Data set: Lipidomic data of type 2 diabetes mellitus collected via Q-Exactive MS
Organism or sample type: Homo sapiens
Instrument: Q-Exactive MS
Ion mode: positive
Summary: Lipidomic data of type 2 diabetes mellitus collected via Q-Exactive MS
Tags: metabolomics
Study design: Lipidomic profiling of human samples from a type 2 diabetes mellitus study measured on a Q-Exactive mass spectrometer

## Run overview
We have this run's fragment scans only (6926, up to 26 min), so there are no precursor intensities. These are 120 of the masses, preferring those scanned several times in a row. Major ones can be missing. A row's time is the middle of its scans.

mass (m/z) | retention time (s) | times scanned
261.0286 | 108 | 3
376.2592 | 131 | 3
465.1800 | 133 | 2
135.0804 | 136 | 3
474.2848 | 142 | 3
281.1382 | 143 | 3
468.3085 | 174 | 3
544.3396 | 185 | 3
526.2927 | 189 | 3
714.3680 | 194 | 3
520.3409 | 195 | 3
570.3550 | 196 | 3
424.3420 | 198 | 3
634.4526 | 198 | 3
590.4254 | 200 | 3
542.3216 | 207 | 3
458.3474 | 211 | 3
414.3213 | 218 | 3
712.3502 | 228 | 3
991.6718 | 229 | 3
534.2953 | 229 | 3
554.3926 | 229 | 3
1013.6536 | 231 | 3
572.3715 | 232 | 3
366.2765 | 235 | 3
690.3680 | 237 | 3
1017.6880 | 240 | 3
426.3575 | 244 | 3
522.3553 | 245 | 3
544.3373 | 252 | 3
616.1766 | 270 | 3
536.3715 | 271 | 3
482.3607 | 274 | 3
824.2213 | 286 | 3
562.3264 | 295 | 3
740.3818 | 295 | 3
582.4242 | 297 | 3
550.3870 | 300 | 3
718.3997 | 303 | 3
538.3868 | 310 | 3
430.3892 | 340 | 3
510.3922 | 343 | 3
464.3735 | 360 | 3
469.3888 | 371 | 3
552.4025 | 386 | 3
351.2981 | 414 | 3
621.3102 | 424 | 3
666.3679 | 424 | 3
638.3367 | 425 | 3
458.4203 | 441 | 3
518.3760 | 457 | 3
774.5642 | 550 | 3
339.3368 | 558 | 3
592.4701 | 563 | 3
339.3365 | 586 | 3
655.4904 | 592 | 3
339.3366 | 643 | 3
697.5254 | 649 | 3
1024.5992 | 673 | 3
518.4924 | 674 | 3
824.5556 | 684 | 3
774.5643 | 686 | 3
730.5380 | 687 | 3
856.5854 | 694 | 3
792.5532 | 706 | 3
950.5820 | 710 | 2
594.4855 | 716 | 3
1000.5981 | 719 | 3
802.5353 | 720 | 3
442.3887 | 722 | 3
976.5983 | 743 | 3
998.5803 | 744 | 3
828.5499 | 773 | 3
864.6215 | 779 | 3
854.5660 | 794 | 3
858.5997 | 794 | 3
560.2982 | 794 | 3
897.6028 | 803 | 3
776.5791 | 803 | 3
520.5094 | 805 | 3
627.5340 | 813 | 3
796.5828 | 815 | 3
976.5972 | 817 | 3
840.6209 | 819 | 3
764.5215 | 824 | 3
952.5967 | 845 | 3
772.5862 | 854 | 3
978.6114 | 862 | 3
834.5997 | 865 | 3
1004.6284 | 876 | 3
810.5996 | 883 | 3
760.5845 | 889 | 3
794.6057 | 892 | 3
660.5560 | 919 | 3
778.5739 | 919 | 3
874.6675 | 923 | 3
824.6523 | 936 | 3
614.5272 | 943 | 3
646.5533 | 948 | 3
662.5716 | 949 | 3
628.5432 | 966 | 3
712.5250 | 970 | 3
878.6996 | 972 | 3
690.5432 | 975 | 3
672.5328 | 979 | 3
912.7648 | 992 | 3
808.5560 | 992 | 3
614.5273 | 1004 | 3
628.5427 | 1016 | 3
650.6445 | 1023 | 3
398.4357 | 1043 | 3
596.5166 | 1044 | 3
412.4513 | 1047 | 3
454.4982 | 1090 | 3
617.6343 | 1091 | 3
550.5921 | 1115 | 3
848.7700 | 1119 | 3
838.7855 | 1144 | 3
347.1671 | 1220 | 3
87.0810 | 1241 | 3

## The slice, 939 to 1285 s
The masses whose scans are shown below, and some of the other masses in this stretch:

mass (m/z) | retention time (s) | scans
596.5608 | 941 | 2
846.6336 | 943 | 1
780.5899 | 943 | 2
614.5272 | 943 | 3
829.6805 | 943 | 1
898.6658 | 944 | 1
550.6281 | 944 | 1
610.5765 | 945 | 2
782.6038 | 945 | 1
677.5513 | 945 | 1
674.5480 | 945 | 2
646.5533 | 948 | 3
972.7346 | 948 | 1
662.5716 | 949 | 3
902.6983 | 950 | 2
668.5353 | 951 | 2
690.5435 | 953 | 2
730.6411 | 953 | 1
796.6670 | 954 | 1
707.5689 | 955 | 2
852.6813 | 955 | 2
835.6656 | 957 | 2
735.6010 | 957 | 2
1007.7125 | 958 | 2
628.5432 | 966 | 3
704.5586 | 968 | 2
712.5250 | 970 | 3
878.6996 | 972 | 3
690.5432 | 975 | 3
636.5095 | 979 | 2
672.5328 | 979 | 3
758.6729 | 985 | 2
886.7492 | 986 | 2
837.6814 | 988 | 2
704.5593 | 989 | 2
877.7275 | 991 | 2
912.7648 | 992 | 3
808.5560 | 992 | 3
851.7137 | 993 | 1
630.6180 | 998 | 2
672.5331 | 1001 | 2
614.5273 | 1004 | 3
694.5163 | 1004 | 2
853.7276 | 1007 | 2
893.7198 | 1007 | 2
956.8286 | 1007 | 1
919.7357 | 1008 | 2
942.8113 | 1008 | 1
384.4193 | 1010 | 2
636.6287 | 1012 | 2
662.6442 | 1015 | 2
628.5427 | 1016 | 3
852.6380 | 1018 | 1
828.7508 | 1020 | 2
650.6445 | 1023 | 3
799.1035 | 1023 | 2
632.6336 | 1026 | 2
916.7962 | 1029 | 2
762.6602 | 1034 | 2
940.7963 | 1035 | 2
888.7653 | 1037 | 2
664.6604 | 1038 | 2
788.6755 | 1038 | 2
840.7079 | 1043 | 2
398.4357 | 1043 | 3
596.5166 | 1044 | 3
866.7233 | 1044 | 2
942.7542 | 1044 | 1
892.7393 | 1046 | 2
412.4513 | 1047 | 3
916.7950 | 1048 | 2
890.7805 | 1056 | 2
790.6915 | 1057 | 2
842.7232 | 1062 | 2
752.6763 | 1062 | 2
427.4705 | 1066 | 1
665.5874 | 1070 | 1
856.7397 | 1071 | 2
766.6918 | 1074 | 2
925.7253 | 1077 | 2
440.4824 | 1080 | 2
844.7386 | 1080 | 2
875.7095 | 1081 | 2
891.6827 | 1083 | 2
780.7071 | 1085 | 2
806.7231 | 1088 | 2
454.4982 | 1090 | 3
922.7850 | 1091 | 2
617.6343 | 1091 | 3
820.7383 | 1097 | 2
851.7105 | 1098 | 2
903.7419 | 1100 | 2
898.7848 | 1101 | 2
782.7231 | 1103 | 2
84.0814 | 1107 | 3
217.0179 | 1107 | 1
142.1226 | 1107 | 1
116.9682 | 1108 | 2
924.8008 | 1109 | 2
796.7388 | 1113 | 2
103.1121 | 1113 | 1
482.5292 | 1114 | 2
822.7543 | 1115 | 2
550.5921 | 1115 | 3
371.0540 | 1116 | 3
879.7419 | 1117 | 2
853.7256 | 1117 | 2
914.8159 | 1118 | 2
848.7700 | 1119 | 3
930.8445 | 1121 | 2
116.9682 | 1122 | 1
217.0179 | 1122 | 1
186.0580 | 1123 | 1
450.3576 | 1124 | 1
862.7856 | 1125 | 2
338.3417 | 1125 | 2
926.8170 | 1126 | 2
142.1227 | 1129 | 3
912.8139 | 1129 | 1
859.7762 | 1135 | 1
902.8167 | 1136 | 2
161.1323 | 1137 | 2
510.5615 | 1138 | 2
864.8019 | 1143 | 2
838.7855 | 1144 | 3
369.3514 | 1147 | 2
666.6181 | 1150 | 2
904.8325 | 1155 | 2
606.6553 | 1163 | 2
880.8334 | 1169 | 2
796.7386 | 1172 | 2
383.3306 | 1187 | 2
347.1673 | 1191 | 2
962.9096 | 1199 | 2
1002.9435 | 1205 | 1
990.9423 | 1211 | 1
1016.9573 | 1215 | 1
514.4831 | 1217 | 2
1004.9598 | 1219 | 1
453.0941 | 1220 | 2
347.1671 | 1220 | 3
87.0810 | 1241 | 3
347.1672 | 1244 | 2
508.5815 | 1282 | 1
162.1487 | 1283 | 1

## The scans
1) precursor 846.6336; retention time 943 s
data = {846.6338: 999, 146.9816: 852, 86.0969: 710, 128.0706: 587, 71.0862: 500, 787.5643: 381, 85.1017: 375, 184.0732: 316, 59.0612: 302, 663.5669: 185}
Tentative composition C48H90NNaO7P+. Estimated probability 0.58.
Peak formulas, by exact mass: 846.6338 C48H90NNaO7P+ (precursor); 787.5643 C45H81NaO7P+ loss of C3H9N; 146.9816 C2H5NaO4P+; 128.0706 C6H10NO2+; 86.0969 C5H12N+; 85.1017 C6H13+; 71.0862 C5H11+

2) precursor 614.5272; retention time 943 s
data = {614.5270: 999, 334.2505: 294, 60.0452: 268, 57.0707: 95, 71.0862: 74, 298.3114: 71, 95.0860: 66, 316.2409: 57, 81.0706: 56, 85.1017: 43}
By mass alone: 95.0860 C7H11+, 85.1017 C6H13+, 81.0706 C6H9+, 71.0862 C5H11+.

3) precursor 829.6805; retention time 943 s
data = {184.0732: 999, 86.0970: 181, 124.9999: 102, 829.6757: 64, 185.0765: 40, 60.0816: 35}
Tentative composition C47H94N2O7P+. Estimated probability 0.64.
Peak formulas, by exact mass: 829.6757 C47H94N2O7P+ (precursor); 184.0732 C5H15NO4P+; 124.9999 C2H6O4P+; 86.0970 C5H12N+

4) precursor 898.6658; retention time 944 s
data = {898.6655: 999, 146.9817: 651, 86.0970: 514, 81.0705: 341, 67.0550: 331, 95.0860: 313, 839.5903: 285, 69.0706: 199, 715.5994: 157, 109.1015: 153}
Likely the lipid PC O-44:6 (C52H94NO7P, [M+Na]+). Another ion of the same compound would help confirm this. Estimated probability 0.87.
Peak formulas, by exact mass: 898.6655 C52H94NNaO7P+ (precursor); 715.5994 C40H85NaO6P+; 146.9817 C2H5NaO4P+; 109.1015 C8H13+; 95.0860 C7H11+; 86.0970 C5H12N+; 81.0705 C6H9+; 69.0706 C5H9+; 67.0550 C5H7+

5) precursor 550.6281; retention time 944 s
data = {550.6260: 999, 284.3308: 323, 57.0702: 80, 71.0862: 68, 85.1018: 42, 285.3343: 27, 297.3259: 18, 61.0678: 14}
By mass alone: 85.1018 C6H13+, 71.0862 C5H11+, 57.0702 C4H9+.

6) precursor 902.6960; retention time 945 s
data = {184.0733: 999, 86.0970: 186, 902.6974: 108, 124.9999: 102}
Ion C54H97NO7P+, likely [M+H]+ of C54H96NO7P; structure open. Estimated probability 0.85.
Peak formulas, by exact mass: 902.6974 C54H97NO7P+ (precursor); 184.0733 C5H15NO4P+; 124.9999 C2H6O4P+; 86.0970 C5H12N+

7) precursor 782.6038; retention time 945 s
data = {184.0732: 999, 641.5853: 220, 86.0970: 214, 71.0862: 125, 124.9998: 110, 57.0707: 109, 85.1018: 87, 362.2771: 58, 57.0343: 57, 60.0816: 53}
Tentative composition C45H85NO7P+. A better scan would help confirm this. Estimated probability 0.60.
Peak formulas, by exact mass: 184.0732 C5H15NO4P+; 124.9998 C2H6O4P+; 86.0970 C5H12N+; 85.1018 C6H13+; 71.0862 C5H11+; 60.0816 C3H10N+; 57.0707 C4H9+; 57.0343 C3H5O+

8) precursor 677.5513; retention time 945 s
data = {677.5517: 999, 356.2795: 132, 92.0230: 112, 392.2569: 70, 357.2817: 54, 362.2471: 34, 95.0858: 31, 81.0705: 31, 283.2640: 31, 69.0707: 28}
By mass alone: 95.0858 C7H11+, 81.0705 C6H9+.

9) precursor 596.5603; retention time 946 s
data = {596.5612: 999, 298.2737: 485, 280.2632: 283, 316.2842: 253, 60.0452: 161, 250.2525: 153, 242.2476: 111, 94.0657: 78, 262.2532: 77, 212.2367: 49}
Tentative composition C37H74NO4+.

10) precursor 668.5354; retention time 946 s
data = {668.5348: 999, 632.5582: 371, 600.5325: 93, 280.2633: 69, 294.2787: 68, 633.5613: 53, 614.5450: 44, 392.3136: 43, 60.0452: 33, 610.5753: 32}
Likely inorganic or metal-containing ion. A better scan would help confirm this. Estimated probability 0.78.

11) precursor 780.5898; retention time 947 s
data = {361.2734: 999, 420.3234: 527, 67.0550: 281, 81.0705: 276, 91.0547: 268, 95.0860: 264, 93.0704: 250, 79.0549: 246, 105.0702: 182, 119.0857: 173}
The ion is C45H83NO7P+. Estimated probability 1.00. Likely class: Glycerophospholipids.
Peak formulas, by exact mass: 420.3234 C26H44O4+•; 119.0857 C9H11+; 105.0702 C8H9+; 95.0860 C7H11+; 93.0704 C7H9+; 91.0547 C7H7+; 81.0705 C6H9+; 79.0549 C6H7+; 67.0550 C5H7+

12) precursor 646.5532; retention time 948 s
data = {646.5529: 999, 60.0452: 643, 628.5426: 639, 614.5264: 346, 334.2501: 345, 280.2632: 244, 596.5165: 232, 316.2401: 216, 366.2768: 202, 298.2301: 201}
Unassigned.

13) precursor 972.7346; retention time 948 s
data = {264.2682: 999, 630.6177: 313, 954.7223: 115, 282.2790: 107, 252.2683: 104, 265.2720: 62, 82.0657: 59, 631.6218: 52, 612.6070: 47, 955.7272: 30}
The ion is C54H102NO13+.

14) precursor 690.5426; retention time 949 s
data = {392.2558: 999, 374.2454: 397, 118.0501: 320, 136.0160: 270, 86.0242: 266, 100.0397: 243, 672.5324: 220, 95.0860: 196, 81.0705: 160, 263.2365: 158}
By mass alone: 118.0501 C4H8NO3+, 100.0397 C4H6NO2+, 95.0860 C7H11+, 86.0242 C3H4NO2+, 81.0705 C6H9+.

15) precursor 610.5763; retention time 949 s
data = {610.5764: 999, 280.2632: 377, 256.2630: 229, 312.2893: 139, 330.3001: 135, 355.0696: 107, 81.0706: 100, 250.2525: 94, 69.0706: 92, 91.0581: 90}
Tentative composition C38H76NO4+.

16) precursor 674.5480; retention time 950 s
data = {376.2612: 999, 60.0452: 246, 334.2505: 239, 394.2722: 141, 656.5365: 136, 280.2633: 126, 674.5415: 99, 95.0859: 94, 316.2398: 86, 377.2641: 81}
By mass alone: 95.0859 C7H11+.

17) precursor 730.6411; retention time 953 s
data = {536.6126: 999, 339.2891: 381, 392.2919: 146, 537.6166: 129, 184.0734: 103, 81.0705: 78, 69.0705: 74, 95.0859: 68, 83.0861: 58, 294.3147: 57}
By mass alone: 95.0859 C7H11+, 83.0861 C6H11+, 81.0705 C6H9+, 69.0705 C5H9+.

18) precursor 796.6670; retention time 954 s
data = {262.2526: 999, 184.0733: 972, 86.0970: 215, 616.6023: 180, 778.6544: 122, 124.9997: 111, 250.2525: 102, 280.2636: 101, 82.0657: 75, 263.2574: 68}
By mass alone: 86.0970 C5H12N+, 82.0657 C5H8N+.

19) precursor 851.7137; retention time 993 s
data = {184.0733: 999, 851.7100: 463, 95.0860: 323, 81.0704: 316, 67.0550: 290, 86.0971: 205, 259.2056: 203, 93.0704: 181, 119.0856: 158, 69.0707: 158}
By mass alone: 119.0856 C9H11+, 95.0860 C7H11+, 93.0704 C7H9+, 86.0971 C5H12N+, 81.0704 C6H9+.

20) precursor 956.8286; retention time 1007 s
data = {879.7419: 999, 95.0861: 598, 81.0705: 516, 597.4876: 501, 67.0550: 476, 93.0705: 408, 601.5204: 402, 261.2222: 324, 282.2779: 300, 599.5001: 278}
By mass alone: 95.0861 C7H11+, 93.0705 C7H9+, 81.0705 C6H9+.

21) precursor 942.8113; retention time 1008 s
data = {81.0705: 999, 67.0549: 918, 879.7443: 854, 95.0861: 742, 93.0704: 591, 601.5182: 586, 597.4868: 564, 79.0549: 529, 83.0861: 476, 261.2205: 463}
By mass alone: 95.0861 C7H11+, 93.0704 C7H9+, 83.0861 C6H11+, 81.0705 C6H9+, 79.0549 C6H7+, 67.0549 C5H7+.

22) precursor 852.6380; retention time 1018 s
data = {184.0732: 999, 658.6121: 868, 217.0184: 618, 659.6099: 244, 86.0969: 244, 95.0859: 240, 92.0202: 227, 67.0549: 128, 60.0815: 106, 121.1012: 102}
By mass alone: 121.1012 C9H13+, 95.0859 C7H11+, 86.0969 C5H12N+, 67.0549 C5H7+, 60.0815 C3H10N+.

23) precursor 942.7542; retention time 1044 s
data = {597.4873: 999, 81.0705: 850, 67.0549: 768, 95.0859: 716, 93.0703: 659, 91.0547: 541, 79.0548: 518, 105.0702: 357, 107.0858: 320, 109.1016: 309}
The ion is C61H100NO6+. Estimated probability 1.00. Likely class: Glycerolipids.
Peak formulas, by exact mass: 109.1016 C8H13+; 107.0858 C8H11+; 105.0702 C8H9+; 95.0859 C7H11+; 93.0703 C7H9+; 91.0547 C7H7+; 81.0705 C6H9+; 79.0548 C6H7+; 67.0549 C5H7+

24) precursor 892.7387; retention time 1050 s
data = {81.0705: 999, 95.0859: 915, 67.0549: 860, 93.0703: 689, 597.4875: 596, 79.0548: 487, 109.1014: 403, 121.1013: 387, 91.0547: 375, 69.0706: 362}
Ion C57H98NO6+, likely [M+NH4]+ of C57H94O6; structure open. Estimated probability 0.90. Likely class: Glycerolipids.
Peak formulas, by exact mass: 597.4875 C39H65O4+; 121.1013 C9H13+; 109.1014 C8H13+; 95.0859 C7H11+; 93.0703 C7H9+; 91.0547 C7H7+; 81.0705 C6H9+; 79.0548 C6H7+; 69.0706 C5H9+; 67.0549 C5H7+

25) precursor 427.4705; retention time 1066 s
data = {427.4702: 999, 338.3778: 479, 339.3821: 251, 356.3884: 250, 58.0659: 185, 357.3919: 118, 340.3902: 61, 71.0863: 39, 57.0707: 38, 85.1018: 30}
Tentative composition C28H60NO+. The selected precursor is its M+1 isotope peak.

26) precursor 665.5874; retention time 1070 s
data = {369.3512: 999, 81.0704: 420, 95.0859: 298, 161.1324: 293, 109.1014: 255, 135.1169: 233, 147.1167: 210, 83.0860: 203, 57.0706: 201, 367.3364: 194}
The ion is C45H77O3+. Estimated probability 0.93. Likely class: Steroids and steroid derivatives.
Peak formulas, by exact mass: 367.3364 C27H43+; 161.1324 C12H17+; 147.1167 C11H15+; 135.1169 C10H15+; 109.1014 C8H13+; 95.0859 C7H11+; 83.0860 C6H11+; 81.0704 C6H9+; 57.0706 C4H9+

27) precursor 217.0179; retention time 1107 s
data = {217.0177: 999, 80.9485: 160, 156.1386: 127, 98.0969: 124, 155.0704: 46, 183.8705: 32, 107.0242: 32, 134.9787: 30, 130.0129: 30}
Likely inorganic or metal-containing ion. A better scan would help confirm this. Estimated probability 0.78.

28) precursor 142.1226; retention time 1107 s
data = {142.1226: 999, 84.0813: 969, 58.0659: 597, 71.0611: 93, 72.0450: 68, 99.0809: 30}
Ion C8H16NO+, likely [M+H]+ of C8H15NO; structure open. Estimated probability 0.72.
Peak formulas, by exact mass: 142.1226 C8H16NO+ (precursor); 84.0813 C5H10N+ loss of C3H6O; 72.0450 C3H6NO+ loss of C5H10; 58.0659 C3H8N+ loss of C5H8O

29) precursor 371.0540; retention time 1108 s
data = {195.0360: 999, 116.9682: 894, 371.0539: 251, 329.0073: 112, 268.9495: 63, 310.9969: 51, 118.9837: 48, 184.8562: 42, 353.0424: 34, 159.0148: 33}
Likely metal adduct ion. Estimated probability 0.78.

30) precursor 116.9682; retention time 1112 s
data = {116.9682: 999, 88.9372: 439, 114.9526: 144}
Likely inorganic or metal-containing ion. Estimated probability 0.80.

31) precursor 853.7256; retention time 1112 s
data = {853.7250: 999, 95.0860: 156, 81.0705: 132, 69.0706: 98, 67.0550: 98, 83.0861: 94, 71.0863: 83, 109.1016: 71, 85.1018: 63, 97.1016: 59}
Ion C53H98NaO6+, likely [M+Na]+ of C53H98O6; structure open. Estimated probability 0.71.
Peak formulas, by exact mass: 853.7250 C53H98NaO6+ (precursor); 109.1016 C8H13+; 97.1016 C7H13+; 95.0860 C7H11+; 85.1018 C6H13+; 83.0861 C6H11+; 81.0705 C6H9+; 71.0863 C5H11+; 69.0706 C5H9+; 67.0550 C5H7+

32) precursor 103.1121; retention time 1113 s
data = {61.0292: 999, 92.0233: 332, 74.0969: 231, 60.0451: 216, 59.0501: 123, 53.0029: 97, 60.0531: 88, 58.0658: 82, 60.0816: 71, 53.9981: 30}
By mass alone: 74.0969 C4H12N+, 58.0658 C3H8N+.

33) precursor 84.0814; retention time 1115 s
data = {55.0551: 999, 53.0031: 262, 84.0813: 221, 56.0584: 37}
Tentative composition C5H10N+. Estimated probability 0.85.
Peak formulas, by exact mass: 84.0813 C5H10N+ (precursor); 55.0551 C4H7+ loss of CH3N

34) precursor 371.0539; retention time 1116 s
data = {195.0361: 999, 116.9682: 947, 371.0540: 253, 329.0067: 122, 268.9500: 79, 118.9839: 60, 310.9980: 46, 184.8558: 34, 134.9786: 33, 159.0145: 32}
Likely metal adduct ion. Estimated probability 0.78.

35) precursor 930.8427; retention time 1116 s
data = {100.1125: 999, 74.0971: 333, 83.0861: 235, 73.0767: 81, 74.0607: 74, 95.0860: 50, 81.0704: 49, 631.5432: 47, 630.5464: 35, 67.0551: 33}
By mass alone: 100.1125 C6H14N+, 83.0861 C6H11+, 74.0971 C4H12N+, 74.0607 C3H8NO+, 73.0767 C3H9N2+.

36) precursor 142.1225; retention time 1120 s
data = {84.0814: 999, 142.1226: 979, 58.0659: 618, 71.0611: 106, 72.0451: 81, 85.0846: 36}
Ion C8H16NO+, likely [M+H]+ of C8H15NO; structure open. Estimated probability 0.72.
Peak formulas, by exact mass: 142.1226 C8H16NO+ (precursor); 84.0814 C5H10N+ loss of C3H6O; 72.0451 C3H6NO+ loss of C5H10; 58.0659 C3H8N+ loss of C5H8O

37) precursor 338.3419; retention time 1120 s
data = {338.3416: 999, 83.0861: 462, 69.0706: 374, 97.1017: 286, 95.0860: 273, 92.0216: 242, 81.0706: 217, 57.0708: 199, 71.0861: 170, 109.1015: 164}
Ion C22H44NO+, likely [M+H]+ of C22H43NO; structure open. Estimated probability 0.90. Likely class: Fatty Acyls.
Peak formulas, by exact mass: 338.3416 C22H44NO+ (precursor); 109.1015 C8H13+; 97.1017 C7H13+; 95.0860 C7H11+; 83.0861 C6H11+; 81.0706 C6H9+; 71.0861 C5H11+; 69.0706 C5H9+; 57.0708 C4H9+

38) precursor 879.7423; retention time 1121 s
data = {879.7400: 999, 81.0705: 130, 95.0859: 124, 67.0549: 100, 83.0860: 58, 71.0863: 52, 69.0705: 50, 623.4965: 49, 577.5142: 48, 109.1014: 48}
Ion C55H100NaO6+, likely [M+Na]+ of C55H100O6; structure open. Estimated probability 0.90. Likely class: Glycerolipids.
Peak formulas, by exact mass: 879.7400 C55H100NaO6+ (precursor); 109.1014 C8H13+; 95.0859 C7H11+; 83.0860 C6H11+; 81.0705 C6H9+; 71.0863 C5H11+; 69.0705 C5H9+; 67.0549 C5H7+

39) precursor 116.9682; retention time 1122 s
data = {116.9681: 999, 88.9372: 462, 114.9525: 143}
Likely inorganic or metal-containing ion. Estimated probability 0.80.

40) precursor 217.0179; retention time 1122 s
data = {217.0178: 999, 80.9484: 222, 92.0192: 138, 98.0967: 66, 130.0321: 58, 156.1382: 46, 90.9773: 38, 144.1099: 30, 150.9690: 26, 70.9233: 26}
Likely inorganic or metal-containing ion. A better scan would help confirm this. Estimated probability 0.78.

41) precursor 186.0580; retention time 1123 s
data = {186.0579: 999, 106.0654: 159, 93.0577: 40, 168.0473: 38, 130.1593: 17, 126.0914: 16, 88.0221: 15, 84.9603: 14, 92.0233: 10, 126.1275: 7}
Tentative composition C8H12NO2S+. Estimated probability 0.62.
Peak formulas, by exact mass: 186.0579 C8H12NO2S+ (precursor); 168.0473 C8H10NOS+ loss of H2O; 126.0914 C7H12NO+ loss of COS; 106.0654 C7H8N+ loss of CH4O2S; 93.0577 C6H7N+•; 88.0221 C3H6NS+ loss of C5H6O2

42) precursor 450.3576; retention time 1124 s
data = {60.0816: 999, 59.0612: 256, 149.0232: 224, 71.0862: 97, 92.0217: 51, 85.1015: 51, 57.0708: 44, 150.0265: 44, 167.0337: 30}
Tentative composition C27H48NO4+. Another ion of the same compound would help confirm this. Estimated probability 0.82.
Peak formulas, by exact mass: 149.0232 C8H5O3+; 85.1015 C6H13+; 71.0862 C5H11+; 57.0708 C4H9+

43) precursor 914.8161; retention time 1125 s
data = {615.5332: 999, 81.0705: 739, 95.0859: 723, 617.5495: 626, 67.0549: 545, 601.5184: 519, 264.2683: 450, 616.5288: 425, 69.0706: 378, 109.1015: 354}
The ion is C58H108NO6+. Estimated probability 0.99.
Peak formulas, by exact mass: 109.1015 C8H13+; 95.0859 C7H11+; 81.0705 C6H9+; 69.0706 C5H9+; 67.0549 C5H7+

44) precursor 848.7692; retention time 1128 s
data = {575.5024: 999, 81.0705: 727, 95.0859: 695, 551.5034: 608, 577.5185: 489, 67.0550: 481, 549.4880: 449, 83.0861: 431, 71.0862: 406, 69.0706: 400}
This mass peaks at the same time as that of scan 31, and together they fit one molecule, C53H98O6, as [M+Na]+ there and [M+NH4]+ here. Level 3: TG 50:2 | C53H98O6 | [M+NH4]+. Sum composition; the individual chains are not resolved.
Peak formulas, by exact mass: 551.5034 C35H67O4+; 549.4880 C35H65O4+; 95.0859 C7H11+; 83.0861 C6H11+; 81.0705 C6H9+; 71.0862 C5H11+; 69.0706 C5H9+; 67.0550 C5H7+

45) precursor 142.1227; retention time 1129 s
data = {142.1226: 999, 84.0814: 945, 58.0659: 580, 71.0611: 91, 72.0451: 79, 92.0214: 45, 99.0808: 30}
Ion C8H16NO+, likely [M+H]+ of C8H15NO; structure open. Estimated probability 0.72.
Peak formulas, by exact mass: 142.1226 C8H16NO+ (precursor); 84.0814 C5H10N+ loss of C3H6O; 72.0451 C3H6NO+ loss of C5H10; 58.0659 C3H8N+ loss of C5H8O

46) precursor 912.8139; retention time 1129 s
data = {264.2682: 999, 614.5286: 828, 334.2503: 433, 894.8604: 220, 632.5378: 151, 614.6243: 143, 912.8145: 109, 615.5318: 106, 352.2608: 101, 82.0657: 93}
By mass alone: 82.0657 C5H8N+.

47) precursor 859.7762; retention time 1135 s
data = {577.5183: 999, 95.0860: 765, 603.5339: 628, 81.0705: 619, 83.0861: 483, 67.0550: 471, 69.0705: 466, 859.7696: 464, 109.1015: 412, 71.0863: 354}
The ion is C55H103O6+. Estimated probability 0.99. Likely class: Glycerolipids.
Peak formulas, by exact mass: 859.7696 C55H103O6+ (precursor); 109.1015 C8H13+; 95.0860 C7H11+; 83.0861 C6H11+; 81.0705 C6H9+; 71.0863 C5H11+; 69.0705 C5H9+; 67.0550 C5H7+

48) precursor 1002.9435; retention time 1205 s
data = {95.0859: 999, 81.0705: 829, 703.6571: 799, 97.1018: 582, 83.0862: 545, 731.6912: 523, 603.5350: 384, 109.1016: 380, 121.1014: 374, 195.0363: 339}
Ion C64H124NO6+, likely [M+NH4]+ of C64H120O6; structure open. Estimated probability 0.91.
Peak formulas, by exact mass: 731.6912 C48H91O4+; 603.5350 C39H71O4+; 121.1014 C9H13+; 109.1016 C8H13+; 97.1018 C7H13+; 95.0859 C7H11+; 83.0862 C6H11+; 81.0705 C6H9+

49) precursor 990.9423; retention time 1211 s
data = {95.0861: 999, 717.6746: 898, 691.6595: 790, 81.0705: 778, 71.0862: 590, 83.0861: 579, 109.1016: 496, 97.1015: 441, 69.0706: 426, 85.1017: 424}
The ion is C63H124NO6+. Estimated probability 0.98. Likely class: Glycerolipids.
Peak formulas, by exact mass: 109.1016 C8H13+; 97.1015 C7H13+; 95.0861 C7H11+; 85.1017 C6H13+; 83.0861 C6H11+; 81.0705 C6H9+; 71.0862 C5H11+; 69.0706 C5H9+

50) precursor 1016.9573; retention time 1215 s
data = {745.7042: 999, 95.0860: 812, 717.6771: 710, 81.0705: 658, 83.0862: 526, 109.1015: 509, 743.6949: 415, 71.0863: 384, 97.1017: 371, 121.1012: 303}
triacylglycerol; TG 62:2; C65H122O6; [M+NH4]+.
Peak formulas, by exact mass: 743.6949 C49H91O4+; 717.6771 C47H89O4+; 121.1012 C9H13+; 109.1015 C8H13+; 97.1017 C7H13+; 95.0860 C7H11+; 83.0862 C6H11+; 81.0705 C6H9+; 71.0863 C5H11+

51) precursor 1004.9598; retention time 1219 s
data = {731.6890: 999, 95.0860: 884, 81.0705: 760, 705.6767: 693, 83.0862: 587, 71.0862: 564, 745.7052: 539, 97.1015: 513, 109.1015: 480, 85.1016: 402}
Level 3: TG 61:1 | C64H122O6 | [M+NH4]+.
Peak formulas, by exact mass: 705.6767 C46H89O4+; 109.1015 C8H13+; 97.1015 C7H13+; 95.0860 C7H11+; 85.1016 C6H13+; 83.0862 C6H11+; 81.0705 C6H9+; 71.0862 C5H11+

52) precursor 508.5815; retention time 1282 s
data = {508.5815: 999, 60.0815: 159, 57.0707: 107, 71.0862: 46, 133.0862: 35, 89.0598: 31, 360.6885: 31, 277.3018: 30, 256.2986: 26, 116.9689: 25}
The ion is C35H74N+. Estimated probability 0.92. Likely class: Organonitrogen compounds.
Peak formulas, by exact mass: 508.5815 C35H74N+ (precursor); 71.0862 C5H11+; 60.0815 C3H10N+; 57.0707 C4H9+

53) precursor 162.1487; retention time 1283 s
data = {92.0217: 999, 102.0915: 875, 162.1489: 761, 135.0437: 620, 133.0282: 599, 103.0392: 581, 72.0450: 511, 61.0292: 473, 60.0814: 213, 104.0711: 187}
Ion C8H20NO2+, likely [M+H]+ of C8H19NO2; structure open.

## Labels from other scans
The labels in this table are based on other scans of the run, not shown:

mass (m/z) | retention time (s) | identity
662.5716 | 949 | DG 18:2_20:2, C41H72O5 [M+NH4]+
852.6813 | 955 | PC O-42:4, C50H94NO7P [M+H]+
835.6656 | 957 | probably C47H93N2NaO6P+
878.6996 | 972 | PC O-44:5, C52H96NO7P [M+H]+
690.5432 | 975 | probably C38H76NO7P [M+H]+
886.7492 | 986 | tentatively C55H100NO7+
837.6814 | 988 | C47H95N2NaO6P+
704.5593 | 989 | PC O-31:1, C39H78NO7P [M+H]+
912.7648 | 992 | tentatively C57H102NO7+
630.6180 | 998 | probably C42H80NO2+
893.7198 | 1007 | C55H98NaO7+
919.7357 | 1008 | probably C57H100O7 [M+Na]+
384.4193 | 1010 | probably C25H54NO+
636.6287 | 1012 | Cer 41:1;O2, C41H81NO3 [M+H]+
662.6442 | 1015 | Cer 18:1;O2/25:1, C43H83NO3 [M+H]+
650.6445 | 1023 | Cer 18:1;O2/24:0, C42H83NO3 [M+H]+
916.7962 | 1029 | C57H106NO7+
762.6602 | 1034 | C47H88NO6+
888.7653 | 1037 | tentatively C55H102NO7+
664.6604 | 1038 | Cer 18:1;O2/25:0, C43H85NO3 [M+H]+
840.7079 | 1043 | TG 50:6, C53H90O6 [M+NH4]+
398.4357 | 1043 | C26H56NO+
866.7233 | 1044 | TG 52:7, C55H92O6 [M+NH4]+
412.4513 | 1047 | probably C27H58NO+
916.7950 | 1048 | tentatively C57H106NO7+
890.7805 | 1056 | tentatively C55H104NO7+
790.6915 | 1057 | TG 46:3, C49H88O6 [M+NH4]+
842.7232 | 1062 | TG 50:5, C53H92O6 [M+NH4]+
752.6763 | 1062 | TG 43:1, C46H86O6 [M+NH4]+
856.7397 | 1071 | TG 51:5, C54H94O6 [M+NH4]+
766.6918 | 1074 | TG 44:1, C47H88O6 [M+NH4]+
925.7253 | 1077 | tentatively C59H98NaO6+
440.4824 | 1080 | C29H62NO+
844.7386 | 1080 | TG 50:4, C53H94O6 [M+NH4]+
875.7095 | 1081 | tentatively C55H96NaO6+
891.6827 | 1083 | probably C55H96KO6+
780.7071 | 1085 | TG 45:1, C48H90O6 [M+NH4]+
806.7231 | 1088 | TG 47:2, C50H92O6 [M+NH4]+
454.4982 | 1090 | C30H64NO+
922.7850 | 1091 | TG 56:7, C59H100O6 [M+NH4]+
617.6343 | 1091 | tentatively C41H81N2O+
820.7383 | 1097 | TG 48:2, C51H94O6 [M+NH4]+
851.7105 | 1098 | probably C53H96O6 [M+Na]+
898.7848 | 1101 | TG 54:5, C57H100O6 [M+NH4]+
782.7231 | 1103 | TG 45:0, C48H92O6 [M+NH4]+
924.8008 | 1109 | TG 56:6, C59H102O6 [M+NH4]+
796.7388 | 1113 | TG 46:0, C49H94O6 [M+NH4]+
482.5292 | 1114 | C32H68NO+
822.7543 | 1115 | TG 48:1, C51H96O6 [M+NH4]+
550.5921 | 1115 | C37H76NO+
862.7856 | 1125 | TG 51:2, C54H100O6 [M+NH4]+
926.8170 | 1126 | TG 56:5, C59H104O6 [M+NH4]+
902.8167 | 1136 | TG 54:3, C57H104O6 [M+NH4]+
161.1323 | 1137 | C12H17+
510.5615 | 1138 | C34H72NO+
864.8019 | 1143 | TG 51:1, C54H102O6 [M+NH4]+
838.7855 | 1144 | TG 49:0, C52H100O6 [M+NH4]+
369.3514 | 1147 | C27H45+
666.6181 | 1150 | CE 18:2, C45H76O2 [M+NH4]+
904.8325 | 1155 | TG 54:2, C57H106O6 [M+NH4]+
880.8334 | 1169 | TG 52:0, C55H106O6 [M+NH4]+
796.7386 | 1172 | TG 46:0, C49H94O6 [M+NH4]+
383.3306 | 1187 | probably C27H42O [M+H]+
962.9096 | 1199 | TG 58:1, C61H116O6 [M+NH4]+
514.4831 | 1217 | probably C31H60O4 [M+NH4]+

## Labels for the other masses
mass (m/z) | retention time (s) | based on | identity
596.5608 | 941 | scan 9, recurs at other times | tentatively C37H74NO4+ (perhaps background, or a peak's tail)
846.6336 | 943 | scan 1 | tentatively C48H90NNaO7P+
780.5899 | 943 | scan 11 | C45H83NO7P+
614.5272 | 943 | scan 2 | unknown
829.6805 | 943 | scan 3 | tentatively C47H94N2O7P+
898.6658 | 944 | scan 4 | likely PC O-44:6, C52H94NO7P [M+Na]+
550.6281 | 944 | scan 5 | unknown
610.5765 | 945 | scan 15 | tentatively C38H76NO4+
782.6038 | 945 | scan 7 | tentatively C45H85NO7P+
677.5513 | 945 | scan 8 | unknown
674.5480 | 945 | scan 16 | unknown
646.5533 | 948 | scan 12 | unknown
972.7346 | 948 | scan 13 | probably C54H102NO13+
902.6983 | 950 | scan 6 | probably C54H96NO7P [M+H]+
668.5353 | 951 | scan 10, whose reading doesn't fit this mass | unknown
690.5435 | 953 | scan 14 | unknown
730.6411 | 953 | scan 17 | unknown
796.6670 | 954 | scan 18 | unknown
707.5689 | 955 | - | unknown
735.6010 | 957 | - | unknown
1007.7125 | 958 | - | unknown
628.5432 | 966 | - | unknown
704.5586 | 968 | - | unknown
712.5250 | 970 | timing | probably [M+Na]+ of the molecule that gives 690.5432 (C38H76NO7P)
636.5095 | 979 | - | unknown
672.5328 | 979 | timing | probably [M+H-H2O]+ of the molecule that gives 690.5432 (C38H76NO7P)
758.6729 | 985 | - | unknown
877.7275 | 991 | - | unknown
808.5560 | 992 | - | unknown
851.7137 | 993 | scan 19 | unknown
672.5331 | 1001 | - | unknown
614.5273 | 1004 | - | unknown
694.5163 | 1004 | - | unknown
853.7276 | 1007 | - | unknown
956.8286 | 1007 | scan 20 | unknown
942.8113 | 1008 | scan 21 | unknown
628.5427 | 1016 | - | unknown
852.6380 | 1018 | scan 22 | unknown
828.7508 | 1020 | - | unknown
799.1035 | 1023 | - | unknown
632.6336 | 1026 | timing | probably [M+H-H2O]+ of the molecule that gives 650.6445 (Cer 18:1;O2/24:0)
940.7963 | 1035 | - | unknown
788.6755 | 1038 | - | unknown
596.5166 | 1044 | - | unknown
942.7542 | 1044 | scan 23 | C61H100NO6+
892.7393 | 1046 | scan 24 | probably C57H94O6 [M+NH4]+
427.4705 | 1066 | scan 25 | perhaps an isotope peak of C28H60NO+
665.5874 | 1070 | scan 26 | C45H77O3+
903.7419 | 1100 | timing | probably [M+Na]+ of the molecule that gives 898.7848 (TG 54:5)
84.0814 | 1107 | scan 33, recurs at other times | tentatively C5H10N+ (perhaps background, or a peak's tail)
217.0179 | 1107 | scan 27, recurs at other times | probably an inorganic or metal-containing ion (perhaps background, or a peak's tail)
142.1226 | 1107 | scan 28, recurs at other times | probably C8H15NO [M+H]+ (perhaps background, or a peak's tail)
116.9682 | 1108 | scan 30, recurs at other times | probably an inorganic or metal-containing ion (perhaps background, or a peak's tail)
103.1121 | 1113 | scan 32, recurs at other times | unknown (perhaps background, or a peak's tail)
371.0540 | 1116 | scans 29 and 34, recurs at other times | probably a metal adduct ion (perhaps background, or a peak's tail)
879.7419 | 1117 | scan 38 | probably C55H100O6 [M+Na]+
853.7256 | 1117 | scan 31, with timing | probably [M+Na]+ of the molecule that gives 848.7700 (TG 50:2)
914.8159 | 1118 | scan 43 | C58H108NO6+
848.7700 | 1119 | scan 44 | TG 50:2, C53H98O6 [M+NH4]+
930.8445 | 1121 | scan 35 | unknown
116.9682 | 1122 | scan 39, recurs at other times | probably an inorganic or metal-containing ion (perhaps background, or a peak's tail)
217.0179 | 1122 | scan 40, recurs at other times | probably an inorganic or metal-containing ion (perhaps background, or a peak's tail)
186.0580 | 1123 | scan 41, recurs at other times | tentatively C8H12NO2S+ (perhaps background, or a peak's tail)
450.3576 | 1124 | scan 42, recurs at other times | tentatively C27H48NO4+ (perhaps background, or a peak's tail)
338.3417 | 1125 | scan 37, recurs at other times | probably C22H43NO [M+H]+ (perhaps background, or a peak's tail)
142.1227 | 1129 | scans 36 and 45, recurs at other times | probably C8H15NO [M+H]+ (perhaps background, or a peak's tail)
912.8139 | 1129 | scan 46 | unknown
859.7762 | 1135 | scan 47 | C55H103O6+
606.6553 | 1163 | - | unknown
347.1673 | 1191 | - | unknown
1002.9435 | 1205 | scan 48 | probably C64H120O6 [M+NH4]+
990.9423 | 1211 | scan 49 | C63H124NO6+
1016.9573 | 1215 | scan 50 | TG 62:2, C65H122O6 [M+NH4]+
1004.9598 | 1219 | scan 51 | TG 61:1, C64H122O6 [M+NH4]+
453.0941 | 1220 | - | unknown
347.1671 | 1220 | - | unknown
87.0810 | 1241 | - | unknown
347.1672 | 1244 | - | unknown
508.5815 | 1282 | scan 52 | C35H74N+
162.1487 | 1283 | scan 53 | probably C8H19NO2 [M+H]+

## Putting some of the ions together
- At 975 s, 3 masses probably come from one molecule, C38H76NO7P: 690.5432 [M+H]+, 712.5250 [M+Na]+ and 672.5328 [M+H-H2O]+.
- At 1023 s, 2 masses probably come from one molecule, Cer 18:1;O2/24:0 (C42H83NO3): 650.6445 [M+H]+ and 632.6336 [M+H-H2O]+.
- At 1101 s, 2 masses probably come from one molecule, TG 54:5 (C57H100O6): 898.7848 [M+NH4]+ and 903.7419 [M+Na]+.
- At 1119 s, 2 masses probably come from one molecule, TG 50:2 (C53H98O6): 848.7700 [M+NH4]+ and 853.7256 [M+Na]+.